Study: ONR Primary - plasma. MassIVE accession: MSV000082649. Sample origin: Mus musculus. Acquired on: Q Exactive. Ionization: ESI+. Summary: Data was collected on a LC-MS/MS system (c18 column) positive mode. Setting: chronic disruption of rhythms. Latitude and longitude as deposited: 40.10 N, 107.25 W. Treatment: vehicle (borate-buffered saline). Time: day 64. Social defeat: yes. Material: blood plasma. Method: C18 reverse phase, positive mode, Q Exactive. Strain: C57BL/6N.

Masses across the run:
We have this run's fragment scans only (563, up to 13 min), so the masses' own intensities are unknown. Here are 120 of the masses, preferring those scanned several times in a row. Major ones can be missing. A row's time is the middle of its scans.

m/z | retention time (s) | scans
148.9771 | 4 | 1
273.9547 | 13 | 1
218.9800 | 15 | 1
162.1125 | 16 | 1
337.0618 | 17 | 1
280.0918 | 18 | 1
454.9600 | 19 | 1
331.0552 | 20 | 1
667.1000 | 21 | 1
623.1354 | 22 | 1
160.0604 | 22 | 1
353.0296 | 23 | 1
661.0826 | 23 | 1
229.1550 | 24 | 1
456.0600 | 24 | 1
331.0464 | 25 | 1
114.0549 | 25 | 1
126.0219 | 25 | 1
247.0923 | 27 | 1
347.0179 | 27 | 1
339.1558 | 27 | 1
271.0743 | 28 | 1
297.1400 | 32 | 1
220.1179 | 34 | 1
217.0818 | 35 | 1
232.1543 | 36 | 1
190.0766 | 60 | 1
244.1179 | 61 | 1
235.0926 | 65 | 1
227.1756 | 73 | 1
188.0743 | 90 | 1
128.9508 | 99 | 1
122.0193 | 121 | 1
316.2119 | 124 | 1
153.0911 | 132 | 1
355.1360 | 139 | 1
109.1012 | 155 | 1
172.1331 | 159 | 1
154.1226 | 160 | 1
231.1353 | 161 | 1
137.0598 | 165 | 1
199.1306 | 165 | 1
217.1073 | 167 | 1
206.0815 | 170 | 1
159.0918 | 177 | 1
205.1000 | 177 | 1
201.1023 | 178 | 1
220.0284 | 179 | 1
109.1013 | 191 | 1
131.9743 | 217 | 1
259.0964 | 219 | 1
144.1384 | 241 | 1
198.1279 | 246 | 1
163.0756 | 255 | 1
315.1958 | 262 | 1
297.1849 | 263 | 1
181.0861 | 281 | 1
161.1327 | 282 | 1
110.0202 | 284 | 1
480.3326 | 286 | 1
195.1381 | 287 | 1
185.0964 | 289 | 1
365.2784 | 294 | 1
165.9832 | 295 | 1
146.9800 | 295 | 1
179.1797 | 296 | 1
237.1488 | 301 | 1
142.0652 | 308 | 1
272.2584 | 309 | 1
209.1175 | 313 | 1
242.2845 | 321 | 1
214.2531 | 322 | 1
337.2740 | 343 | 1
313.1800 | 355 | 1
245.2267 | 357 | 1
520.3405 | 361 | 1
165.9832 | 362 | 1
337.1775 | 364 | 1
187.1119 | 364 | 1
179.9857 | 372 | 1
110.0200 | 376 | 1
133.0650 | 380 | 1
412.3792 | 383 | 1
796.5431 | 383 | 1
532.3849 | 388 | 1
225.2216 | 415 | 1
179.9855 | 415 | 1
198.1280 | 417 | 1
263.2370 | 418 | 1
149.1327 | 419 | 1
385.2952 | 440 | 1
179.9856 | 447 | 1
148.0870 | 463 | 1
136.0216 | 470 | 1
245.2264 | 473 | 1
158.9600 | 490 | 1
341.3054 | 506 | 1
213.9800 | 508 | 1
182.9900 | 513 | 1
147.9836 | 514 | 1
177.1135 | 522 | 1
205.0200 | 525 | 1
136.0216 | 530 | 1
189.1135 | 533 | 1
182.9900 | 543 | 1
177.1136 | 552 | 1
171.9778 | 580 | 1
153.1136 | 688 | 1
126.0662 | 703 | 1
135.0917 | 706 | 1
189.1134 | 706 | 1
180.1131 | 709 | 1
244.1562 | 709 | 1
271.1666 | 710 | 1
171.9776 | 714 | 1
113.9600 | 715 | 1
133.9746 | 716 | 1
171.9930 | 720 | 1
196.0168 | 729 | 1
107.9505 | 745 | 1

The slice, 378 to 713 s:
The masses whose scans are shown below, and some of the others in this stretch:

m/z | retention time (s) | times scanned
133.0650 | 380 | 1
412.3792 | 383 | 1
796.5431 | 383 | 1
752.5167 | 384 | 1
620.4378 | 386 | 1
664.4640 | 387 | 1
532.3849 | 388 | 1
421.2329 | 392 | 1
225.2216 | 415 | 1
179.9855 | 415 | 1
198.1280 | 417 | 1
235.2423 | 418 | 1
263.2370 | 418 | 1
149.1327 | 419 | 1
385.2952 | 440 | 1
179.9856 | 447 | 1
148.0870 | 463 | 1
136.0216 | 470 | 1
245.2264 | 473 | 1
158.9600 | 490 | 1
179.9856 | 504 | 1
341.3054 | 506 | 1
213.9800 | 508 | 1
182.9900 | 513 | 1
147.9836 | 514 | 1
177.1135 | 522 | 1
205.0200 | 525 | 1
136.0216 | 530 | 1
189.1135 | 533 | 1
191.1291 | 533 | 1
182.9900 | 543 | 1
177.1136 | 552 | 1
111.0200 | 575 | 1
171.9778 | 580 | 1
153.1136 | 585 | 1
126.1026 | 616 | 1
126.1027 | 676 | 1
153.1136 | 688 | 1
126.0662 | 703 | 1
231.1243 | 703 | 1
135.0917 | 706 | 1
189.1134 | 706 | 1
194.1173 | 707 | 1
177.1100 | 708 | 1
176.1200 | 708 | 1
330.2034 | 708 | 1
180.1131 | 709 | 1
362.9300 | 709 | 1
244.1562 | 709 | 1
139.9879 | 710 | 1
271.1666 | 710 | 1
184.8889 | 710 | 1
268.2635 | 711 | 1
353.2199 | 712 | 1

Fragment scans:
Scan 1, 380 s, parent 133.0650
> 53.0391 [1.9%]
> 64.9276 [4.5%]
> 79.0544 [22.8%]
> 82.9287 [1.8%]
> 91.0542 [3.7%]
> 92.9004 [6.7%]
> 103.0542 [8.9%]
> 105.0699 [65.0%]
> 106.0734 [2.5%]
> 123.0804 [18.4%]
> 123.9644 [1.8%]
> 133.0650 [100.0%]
Ion formula C9H9O+; adduct and structure open. Confidence 1.00. Likely class: Benzene and substituted derivatives.
Annotated peaks:
  133.0650 = C9H9O+ (precursor)
  105.0699 = C8H9+ (loss of CO)
  103.0542 = C8H7+ (loss of CH2O)
  91.0542 = C7H7+ (loss of C2H2O)
  79.0544 = C6H7+ (loss of C3H2O)

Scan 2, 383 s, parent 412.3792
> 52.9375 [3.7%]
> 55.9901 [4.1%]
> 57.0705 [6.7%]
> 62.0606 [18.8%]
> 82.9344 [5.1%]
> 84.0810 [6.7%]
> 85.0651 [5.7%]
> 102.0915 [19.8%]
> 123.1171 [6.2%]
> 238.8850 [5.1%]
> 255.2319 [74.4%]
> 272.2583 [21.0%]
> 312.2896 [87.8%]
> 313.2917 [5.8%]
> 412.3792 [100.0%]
Ion C25H50NO3+, likely [M+H]+ of C25H49NO3; structure open. Confidence 0.88. Likely class: Fatty Acyls.
Annotated peaks:
  412.3792 = C25H50NO3+ (precursor)
  312.2896 = C19H38NO2+
  272.2583 = C16H34NO2+
  255.2319 = C16H31O2+
  123.1171 = C9H15+
  102.0915 = C5H12NO+
  85.0651 = C5H9O+
  84.0810 = C5H10N+
  62.0606 = C2H8NO+
  57.0705 = C4H9+
Structure candidates for C25H49NO3 [M+H]+, most likely first:
  CCCCCCCCCCCCCC(=O)OCCN1C(C)(C)CC(O)CC1(C)C (in silico): 0.18
  other: 0.82

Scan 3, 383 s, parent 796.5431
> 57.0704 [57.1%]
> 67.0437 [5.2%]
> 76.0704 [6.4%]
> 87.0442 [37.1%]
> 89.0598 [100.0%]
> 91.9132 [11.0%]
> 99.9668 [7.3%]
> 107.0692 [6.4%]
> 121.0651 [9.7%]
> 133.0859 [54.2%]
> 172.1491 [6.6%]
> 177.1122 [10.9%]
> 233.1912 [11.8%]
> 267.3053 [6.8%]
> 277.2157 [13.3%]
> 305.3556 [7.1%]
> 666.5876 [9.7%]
Ion C40H78NO14+, likely [M+NH4]+ of C40H74O14; structure open. Confidence 0.93. Likely class: Benzene and substituted derivatives.
Annotated peaks:
  277.2157 = C18H29O2+
  267.3053 = C19H39+
  177.1122 = C8H17O4+
  133.0859 = C6H13O3+
  121.0651 = C8H9O+
  89.0598 = C4H9O2+
  87.0442 = C4H7O2+
  57.0704 = C4H9+
Structure candidates for C40H74O14 [M+NH4]+, most likely first:
  Triton X-100.13, CC(C)(C)CC(C)(C)c1ccc(OCCOCCOCCOCCOCCOCCOCCOCCOCCOCCOCCOCCOCCO)cc1: 0.48
  CCCCCCCCc1ccc(OCCOCCOCCOCCOCCOCCOCCOCCOCCOCCOCCOCCOCCO)cc1: 0.15
  other: 0.37

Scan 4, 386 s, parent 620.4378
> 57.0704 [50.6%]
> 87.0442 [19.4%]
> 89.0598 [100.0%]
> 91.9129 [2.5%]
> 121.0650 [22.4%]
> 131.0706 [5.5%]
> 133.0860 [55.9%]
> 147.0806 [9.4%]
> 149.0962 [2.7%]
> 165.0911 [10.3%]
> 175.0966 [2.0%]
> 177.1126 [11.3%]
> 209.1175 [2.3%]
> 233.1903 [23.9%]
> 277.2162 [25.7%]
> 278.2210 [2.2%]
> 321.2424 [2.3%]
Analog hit: Nonoxynol-9 | CCCCCCCCCc1ccc(OCCOCCOCCOCCOCCOCCOCCOCCOCCO)cc1 | [M+NH4]+ | delta -14.0157 | -CH2. So [M+NH4]+ of C32H58O10. Most simply one CH2 fewer (demethylated form or lower homolog), position undetermined. The scaffold is a hypothesis.
Annotated peaks:
  321.2424 = C20H33O3+
  277.2162 = C18H29O2+
  233.1903 = C16H25O+
  209.1175 = C12H17O3+
  177.1126 = C8H17O4+
  175.0966 = C8H15O4+
  165.0911 = C10H13O2+
  149.0962 = C10H13O+
  147.0806 = C10H11O+
  133.0860 = C6H13O3+
  131.0706 = C6H11O3+
  121.0650 = C8H9O+
  89.0598 = C4H9O2+
  87.0442 = C4H7O2+
  57.0704 = C4H9+

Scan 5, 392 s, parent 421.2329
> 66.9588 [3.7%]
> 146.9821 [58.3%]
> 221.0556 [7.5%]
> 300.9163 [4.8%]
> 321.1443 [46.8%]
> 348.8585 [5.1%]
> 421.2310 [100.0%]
Ion C18H39NaO7P+, likely [M+Na]+ of C18H39O7P; structure open. Confidence 0.98. Likely class: Organic phosphoric acids and derivatives.
Annotated peaks:
  421.2310 = C18H39NaO7P+ (precursor)
  321.1443 = C12H27NaO6P+
  221.0556 = C6H15NaO5P+
  146.9821 = C2H5NaO4P+
Structure candidates for C18H39O7P [M+Na]+, most likely first:
  Tri(butoxyethyl)phosphate, CCCCOCCOP(=O)(OCCOCCCC)OCCOCCCC: 0.17
  other: 0.83

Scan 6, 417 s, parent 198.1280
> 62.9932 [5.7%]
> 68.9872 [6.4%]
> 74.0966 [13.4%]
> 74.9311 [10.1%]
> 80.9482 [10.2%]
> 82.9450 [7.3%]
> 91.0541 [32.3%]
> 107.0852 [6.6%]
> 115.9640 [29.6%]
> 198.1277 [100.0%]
Best ion formula, uncertain: C14H16N+. The call may need more than this one scan.

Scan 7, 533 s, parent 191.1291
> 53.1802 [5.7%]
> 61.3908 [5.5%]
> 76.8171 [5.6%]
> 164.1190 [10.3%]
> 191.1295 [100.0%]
Best ion formula, uncertain: C10H15N4+. Possibly formed in the source.

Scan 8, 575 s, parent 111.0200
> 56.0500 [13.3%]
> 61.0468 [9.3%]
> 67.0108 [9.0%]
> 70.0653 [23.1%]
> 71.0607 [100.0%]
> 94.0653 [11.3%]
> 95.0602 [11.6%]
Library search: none. No confident formula.

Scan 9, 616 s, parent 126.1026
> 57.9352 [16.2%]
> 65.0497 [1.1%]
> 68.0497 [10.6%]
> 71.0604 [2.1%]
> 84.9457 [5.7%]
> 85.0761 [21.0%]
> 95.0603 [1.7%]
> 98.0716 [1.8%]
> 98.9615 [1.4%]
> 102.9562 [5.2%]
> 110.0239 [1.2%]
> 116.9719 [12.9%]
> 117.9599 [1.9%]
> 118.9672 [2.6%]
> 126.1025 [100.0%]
Best ion formula, uncertain: C6H12N3+. The call may need more than this one scan.

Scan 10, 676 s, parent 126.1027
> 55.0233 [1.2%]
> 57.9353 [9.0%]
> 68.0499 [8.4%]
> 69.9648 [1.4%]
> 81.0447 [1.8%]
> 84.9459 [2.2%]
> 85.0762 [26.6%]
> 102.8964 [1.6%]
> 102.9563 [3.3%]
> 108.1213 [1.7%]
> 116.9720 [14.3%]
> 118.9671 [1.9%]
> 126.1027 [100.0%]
Best ion formula, uncertain: C6H12N3+. Possibly formed in the source. Confidence 0.54.
Annotated peaks:
  126.1027 = C6H12N3+ (precursor)
  85.0762 = C4H9N2+ (loss of C2H3N)
  81.0447 = C4H5N2+ (loss of C2H7N)
  68.0499 = C4H6N+ (loss of C2H6N2)

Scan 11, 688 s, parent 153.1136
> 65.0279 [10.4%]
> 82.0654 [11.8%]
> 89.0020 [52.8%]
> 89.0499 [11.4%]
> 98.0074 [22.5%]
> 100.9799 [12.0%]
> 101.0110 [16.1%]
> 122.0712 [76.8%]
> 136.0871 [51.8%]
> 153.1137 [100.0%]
Best ion formula, uncertain: C7H13N4+. The call may need more than this one scan. Confidence 0.84.
Annotated peaks:
  153.1137 = C7H13N4+ (precursor)
  136.0871 = C7H10N3+ (loss of NH3)
  122.0712 = C6H8N3+ (loss of CH5N)
  82.0654 = C5H8N+ (loss of C2H5N3)

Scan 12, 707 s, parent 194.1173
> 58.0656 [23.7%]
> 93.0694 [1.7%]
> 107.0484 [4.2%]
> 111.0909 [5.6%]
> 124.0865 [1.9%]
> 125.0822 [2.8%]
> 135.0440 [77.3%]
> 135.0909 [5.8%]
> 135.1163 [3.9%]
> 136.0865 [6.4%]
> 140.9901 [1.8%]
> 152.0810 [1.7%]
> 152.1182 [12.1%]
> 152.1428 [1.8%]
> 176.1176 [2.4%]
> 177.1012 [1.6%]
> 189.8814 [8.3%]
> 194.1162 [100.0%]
Ion C11H16NO2+, likely [M+H]+ of C11H15NO2; structure open. This scan alone may not settle the call. Confidence 0.73.
Annotated peaks:
  194.1162 = C11H16NO2+ (precursor)
  135.1163 = C10H15+ (loss of CHNO2)
  135.0440 = C8H7O2+ (loss of C3H9N)
  107.0484 = C7H7O+ (loss of C4H9NO)
  58.0656 = C3H8N+

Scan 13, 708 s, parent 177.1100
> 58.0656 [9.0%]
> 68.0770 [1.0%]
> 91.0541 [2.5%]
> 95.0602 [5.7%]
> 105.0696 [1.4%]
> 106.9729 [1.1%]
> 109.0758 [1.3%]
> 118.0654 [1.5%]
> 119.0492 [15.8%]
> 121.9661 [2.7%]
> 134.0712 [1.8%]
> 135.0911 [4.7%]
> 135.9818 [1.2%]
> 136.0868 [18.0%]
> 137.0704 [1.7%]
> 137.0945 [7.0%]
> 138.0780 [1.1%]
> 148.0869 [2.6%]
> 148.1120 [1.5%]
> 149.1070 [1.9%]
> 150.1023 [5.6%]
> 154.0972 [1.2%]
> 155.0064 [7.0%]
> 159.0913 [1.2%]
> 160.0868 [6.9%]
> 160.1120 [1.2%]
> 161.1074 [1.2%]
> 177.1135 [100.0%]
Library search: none. No confident formula. Fragments with one fitting formula: 109.0758 C6H9N2+, 95.0602 C5H7N2+, 58.0656 C3H8N+.

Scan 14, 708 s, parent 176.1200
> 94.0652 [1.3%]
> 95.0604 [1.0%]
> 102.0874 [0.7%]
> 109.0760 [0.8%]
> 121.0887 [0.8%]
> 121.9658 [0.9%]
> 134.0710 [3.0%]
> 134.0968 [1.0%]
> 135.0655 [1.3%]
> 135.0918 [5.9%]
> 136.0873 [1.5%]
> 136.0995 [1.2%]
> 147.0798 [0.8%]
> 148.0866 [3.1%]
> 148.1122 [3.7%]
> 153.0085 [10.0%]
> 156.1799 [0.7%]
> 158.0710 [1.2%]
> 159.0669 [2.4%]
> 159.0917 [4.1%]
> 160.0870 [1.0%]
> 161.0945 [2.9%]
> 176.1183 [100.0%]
Best ion formula, uncertain: C10H14N3+. Confidence 0.89.
Annotated peaks:
  176.1183 = C10H14N3+ (precursor)
  161.0945 = C9H11N3+•
  160.0870 = C9H10N3+ (loss of CH4)
  159.0917 = C10H11N2+ (loss of NH3)
  148.0866 = C8H10N3+ (loss of C2H4)
  136.0995 = C8H12N2+•
  136.0873 = C7H10N3+ (loss of C3H4)
  135.0918 = C8H11N2+ (loss of C2H3N)
  134.0968 = C9H12N+ (loss of CH2N2)
  134.0710 = C7H8N3+ (loss of C3H6)
  109.0760 = C6H9N2+ (loss of C4H5N)
  95.0604 = C5H7N2+ (loss of C5H7N)
  94.0652 = C6H8N+ (loss of C4H6N2)

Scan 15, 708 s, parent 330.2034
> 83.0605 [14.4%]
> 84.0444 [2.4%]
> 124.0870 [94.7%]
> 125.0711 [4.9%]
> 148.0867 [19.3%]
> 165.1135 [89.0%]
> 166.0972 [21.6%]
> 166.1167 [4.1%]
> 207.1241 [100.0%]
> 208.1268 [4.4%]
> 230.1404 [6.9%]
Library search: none. Tentative formulas, best first: C16H24N7O+ 0.10. Fragments with one fitting formula: 166.0972 C8H12N3O+, 165.1135 C8H13N4+, 124.0870 C6H10N3+, 83.0605 C4H7N2+.

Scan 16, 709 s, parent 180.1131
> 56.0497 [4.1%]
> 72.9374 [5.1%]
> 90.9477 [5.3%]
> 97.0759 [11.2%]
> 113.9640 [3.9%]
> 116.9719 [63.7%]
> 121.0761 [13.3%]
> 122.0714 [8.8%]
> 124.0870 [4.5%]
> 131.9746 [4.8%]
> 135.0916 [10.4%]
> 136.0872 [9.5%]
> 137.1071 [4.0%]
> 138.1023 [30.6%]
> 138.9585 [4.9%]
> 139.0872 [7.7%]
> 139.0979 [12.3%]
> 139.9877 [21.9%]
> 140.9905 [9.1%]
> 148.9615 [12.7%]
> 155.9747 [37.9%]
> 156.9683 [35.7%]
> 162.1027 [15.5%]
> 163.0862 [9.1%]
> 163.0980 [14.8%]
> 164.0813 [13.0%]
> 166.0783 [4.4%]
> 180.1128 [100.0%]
Best ion formula, uncertain: C9H14N3O+. This scan alone may not settle the call.

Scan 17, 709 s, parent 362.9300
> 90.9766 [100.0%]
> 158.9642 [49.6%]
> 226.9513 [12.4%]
Reads as salt cluster ion. Confidence 0.97.

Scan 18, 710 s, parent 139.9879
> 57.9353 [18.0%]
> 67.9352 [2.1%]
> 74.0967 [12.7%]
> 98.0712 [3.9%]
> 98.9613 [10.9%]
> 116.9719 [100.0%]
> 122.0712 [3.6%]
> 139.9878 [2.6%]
Reads as nickel adduct ion (NiC4H6N2+). Confidence 0.60.

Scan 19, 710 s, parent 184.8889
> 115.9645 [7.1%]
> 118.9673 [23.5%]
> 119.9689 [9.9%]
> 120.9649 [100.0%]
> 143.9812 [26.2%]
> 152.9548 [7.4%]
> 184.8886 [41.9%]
Reads as inorganic or metal-containing ion. Confidence 0.80.

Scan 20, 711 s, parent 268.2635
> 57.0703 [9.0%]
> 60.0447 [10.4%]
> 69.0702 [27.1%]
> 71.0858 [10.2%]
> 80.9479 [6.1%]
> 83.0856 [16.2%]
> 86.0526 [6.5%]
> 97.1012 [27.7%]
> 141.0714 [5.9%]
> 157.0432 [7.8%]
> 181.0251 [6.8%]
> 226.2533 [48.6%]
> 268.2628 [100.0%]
Ion C17H34NO+, likely [M+H]+ of C17H33NO; structure open. Confidence 0.75.
Annotated peaks:
  268.2628 = C17H34NO+ (precursor)
  226.2533 = C15H32N+ (loss of C2H2O)
  97.1012 = C7H13+
  83.0856 = C6H11+
  71.0858 = C5H11+
  69.0702 = C5H9+
  60.0447 = C2H6NO+
  57.0703 = C4H9+
Structure candidates for C17H33NO [M+H]+, most likely first:
  N-[(E)-pentadec-2-enyl]acetamide, CCCCCCCCCCCCC=CCNC(C)=O: 0.26
  other: 0.74

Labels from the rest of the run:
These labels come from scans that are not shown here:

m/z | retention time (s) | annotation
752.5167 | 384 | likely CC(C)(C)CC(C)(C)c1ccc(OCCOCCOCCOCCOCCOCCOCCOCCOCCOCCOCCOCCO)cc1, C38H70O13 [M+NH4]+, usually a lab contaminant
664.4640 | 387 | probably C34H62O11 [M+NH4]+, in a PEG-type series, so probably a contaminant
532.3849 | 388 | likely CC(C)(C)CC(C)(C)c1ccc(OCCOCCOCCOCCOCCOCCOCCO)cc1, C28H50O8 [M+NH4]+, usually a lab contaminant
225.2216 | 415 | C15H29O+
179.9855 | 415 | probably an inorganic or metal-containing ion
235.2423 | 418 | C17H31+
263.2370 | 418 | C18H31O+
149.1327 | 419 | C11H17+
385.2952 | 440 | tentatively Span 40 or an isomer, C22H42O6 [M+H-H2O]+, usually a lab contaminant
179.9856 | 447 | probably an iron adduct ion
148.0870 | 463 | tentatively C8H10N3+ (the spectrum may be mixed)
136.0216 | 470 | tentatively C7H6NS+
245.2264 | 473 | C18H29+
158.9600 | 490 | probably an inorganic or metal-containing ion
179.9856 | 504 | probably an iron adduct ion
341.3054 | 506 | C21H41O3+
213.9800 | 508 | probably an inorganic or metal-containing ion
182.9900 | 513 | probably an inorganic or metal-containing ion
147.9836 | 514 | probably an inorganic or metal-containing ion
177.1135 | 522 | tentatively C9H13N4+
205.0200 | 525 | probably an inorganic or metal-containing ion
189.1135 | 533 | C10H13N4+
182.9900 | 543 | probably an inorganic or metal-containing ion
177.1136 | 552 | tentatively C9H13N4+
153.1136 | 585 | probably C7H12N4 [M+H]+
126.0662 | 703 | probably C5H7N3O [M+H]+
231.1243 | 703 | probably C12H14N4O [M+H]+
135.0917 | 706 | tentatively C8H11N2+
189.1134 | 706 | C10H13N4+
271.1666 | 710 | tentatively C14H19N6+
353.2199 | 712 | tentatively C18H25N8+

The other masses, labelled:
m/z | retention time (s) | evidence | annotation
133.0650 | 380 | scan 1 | C9H9O+
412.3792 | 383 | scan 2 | probably C25H49NO3 [M+H]+
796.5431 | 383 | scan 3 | probably C40H74O14 [M+NH4]+, in a PEG-type series, so probably a contaminant
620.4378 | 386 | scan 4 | probably C32H58O10 [M+NH4]+, in a PEG-type series, so probably a contaminant
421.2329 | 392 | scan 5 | probably C18H39O7P [M+Na]+
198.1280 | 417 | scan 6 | tentatively C14H16N+
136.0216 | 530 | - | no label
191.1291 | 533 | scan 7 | tentatively C10H15N4+
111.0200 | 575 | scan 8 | no label
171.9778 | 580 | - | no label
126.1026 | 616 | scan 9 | tentatively C6H12N3+
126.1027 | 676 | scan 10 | tentatively C6H12N3+
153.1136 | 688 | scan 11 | tentatively C7H13N4+
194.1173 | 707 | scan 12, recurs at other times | probably C11H15NO2 [M+H]+ (perhaps background, or a peak's tail)
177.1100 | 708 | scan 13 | no label
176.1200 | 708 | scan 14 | tentatively C10H14N3+
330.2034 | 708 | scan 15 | no label
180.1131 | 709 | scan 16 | tentatively C9H14N3O+
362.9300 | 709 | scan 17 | probably a salt cluster ion
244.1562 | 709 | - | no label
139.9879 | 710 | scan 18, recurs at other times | probably a nickel adduct ion (perhaps background, or a peak's tail)
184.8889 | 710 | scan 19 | probably an inorganic or metal-containing ion
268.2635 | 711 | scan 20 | probably C17H33NO [M+H]+